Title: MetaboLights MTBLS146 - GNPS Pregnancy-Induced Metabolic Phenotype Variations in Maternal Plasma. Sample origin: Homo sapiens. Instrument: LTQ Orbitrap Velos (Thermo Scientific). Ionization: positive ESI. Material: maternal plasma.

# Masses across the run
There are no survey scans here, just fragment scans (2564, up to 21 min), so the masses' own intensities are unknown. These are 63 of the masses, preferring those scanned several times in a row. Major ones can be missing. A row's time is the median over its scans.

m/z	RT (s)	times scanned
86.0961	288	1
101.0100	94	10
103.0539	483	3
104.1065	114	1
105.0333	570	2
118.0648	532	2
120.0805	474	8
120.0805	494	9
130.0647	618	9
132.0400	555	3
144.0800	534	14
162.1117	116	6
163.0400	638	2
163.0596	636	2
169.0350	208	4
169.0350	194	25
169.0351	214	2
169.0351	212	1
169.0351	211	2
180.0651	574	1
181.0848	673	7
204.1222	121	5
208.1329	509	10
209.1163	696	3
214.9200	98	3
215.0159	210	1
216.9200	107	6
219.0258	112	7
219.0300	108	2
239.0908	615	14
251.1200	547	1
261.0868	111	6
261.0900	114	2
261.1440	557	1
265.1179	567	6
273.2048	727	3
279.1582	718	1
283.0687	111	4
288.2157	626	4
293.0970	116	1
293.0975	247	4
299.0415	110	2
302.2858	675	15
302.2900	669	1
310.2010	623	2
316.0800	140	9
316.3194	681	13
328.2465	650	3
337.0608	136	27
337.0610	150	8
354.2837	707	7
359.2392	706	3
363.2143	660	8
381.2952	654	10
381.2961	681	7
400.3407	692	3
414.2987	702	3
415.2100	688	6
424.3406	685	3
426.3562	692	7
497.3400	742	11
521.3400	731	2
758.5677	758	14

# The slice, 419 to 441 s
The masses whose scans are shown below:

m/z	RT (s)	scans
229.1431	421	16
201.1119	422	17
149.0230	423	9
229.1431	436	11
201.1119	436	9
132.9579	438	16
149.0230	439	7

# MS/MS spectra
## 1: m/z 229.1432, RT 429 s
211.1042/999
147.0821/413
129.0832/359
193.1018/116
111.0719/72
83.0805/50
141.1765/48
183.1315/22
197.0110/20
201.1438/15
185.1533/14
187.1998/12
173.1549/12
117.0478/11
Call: Ion formula probably C12H21O4+. This scan alone may not settle the call. Much of the strong signal is not assigned to this ion.

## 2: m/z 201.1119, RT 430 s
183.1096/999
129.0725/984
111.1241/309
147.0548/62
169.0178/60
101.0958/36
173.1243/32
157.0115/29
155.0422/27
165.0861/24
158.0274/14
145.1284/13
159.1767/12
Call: Ion formula probably C10H17O4+. This scan alone may not settle the call. Much of the strong signal is not assigned to this ion.

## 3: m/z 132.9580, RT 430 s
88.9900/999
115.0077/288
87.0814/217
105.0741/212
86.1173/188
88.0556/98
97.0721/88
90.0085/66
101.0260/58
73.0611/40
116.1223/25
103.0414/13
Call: Likely inorganic or metal-containing ion. This scan alone may not settle the call. (p = 0.67)

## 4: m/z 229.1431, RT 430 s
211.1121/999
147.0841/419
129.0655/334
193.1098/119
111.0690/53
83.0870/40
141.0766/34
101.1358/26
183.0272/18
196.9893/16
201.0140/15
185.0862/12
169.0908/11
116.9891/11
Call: Ion formula probably C12H21O4+. This scan alone may not settle the call. Much of the strong signal is not assigned to this ion.

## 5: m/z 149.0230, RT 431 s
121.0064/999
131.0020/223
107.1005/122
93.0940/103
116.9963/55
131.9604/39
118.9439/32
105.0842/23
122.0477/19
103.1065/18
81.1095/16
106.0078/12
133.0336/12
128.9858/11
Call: Ion formula probably C8H5O3+. This scan alone may not settle the call. Much of the strong signal is not assigned to this ion.

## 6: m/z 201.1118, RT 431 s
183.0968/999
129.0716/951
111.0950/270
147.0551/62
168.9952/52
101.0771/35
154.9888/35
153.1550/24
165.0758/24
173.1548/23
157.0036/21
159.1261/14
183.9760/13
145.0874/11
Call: Ion formula probably C10H17O4+. This scan alone may not settle the call. Much of the strong signal is not assigned to this ion.

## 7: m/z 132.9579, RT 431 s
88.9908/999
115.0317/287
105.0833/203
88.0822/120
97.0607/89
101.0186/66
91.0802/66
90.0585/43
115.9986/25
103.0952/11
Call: Likely inorganic or metal-containing ion. This scan alone may not settle the call. (p = 0.75)

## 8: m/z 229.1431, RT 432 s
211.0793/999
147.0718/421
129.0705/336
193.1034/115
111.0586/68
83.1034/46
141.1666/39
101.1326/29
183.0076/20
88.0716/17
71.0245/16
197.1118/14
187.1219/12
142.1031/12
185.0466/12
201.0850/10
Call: Ion formula probably C12H21O4+. This scan alone may not settle the call. Much of the strong signal is not assigned to this ion.

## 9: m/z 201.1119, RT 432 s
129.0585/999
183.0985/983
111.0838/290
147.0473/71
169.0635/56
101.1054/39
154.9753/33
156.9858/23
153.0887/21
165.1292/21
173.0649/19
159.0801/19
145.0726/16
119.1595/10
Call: Ion formula probably C10H17O4+. This scan alone may not settle the call. Much of the strong signal is not assigned to this ion.

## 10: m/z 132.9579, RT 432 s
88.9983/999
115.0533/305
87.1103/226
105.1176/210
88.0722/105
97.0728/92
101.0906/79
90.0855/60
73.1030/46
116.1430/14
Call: Likely inorganic or metal-containing ion. This scan alone may not settle the call. (p = 0.77)

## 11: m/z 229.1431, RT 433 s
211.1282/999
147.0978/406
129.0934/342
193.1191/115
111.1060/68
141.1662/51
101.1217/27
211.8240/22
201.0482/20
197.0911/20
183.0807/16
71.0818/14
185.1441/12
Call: Ion formula probably C12H21O4+. This scan alone may not settle the call. Much of the strong signal is not assigned to this ion.

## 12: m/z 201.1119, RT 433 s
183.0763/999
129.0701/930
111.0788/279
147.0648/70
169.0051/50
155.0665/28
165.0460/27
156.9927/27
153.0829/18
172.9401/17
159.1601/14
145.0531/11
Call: Ion formula probably C10H17O4+. This scan alone may not settle the call. Much of the strong signal is not assigned to this ion.

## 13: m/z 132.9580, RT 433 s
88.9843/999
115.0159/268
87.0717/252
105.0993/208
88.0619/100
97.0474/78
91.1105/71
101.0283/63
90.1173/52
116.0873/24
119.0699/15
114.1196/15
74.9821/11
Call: Likely inorganic or metal-containing ion. This scan alone may not settle the call. (p = 0.71)

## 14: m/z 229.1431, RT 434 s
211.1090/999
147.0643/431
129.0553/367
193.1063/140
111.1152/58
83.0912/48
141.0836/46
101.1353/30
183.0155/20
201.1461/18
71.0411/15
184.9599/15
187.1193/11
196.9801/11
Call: Ion formula probably C12H21O4+. This scan alone may not settle the call. Much of the strong signal is not assigned to this ion.

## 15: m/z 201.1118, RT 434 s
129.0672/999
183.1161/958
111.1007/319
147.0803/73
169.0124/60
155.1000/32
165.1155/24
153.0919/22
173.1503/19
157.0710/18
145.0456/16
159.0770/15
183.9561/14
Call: Ion formula probably C10H17O4+. This scan alone may not settle the call. Much of the strong signal is not assigned to this ion.

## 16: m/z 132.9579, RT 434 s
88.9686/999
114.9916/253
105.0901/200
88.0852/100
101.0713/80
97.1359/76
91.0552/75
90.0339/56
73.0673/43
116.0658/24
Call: Likely inorganic or metal-containing ion. This scan alone may not settle the call. (p = 0.73)

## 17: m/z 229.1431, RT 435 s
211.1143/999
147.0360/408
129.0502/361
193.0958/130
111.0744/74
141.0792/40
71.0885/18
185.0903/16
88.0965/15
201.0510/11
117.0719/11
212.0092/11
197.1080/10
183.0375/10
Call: Ion formula probably C12H21O4+. This scan alone may not settle the call. Much of the strong signal is not assigned to this ion.

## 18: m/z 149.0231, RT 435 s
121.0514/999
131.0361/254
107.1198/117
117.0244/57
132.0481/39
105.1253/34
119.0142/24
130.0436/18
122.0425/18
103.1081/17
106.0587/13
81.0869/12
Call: Ion formula probably C8H5O3+. This scan alone may not settle the call. Much of the strong signal is not assigned to this ion.

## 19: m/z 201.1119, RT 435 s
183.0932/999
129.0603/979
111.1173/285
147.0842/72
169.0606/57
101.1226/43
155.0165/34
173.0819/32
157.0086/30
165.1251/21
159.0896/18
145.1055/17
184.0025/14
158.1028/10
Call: Ion formula probably C10H17O4+. This scan alone may not settle the call. Much of the strong signal is not assigned to this ion.

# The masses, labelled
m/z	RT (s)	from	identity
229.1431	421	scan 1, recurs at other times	tentatively C12H21O4+ (the spectrum may be mixed) (perhaps background, or a peak's tail)
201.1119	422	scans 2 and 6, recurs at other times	tentatively C10H17O4+ (the spectrum may be mixed) (perhaps background, or a peak's tail)
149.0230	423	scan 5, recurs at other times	tentatively C8H5O3+ (the spectrum may be mixed) (perhaps background, or a peak's tail)
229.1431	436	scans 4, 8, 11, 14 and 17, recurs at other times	tentatively C12H21O4+ (the spectrum may be mixed) (perhaps background, or a peak's tail)
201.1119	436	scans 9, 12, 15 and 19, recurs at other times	tentatively C10H17O4+ (the spectrum may be mixed) (perhaps background, or a peak's tail)
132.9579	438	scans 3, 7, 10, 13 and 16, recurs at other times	probably an inorganic or metal-containing ion (perhaps background, or a peak's tail)
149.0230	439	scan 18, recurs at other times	tentatively C8H5O3+ (the spectrum may be mixed) (perhaps background, or a peak's tail)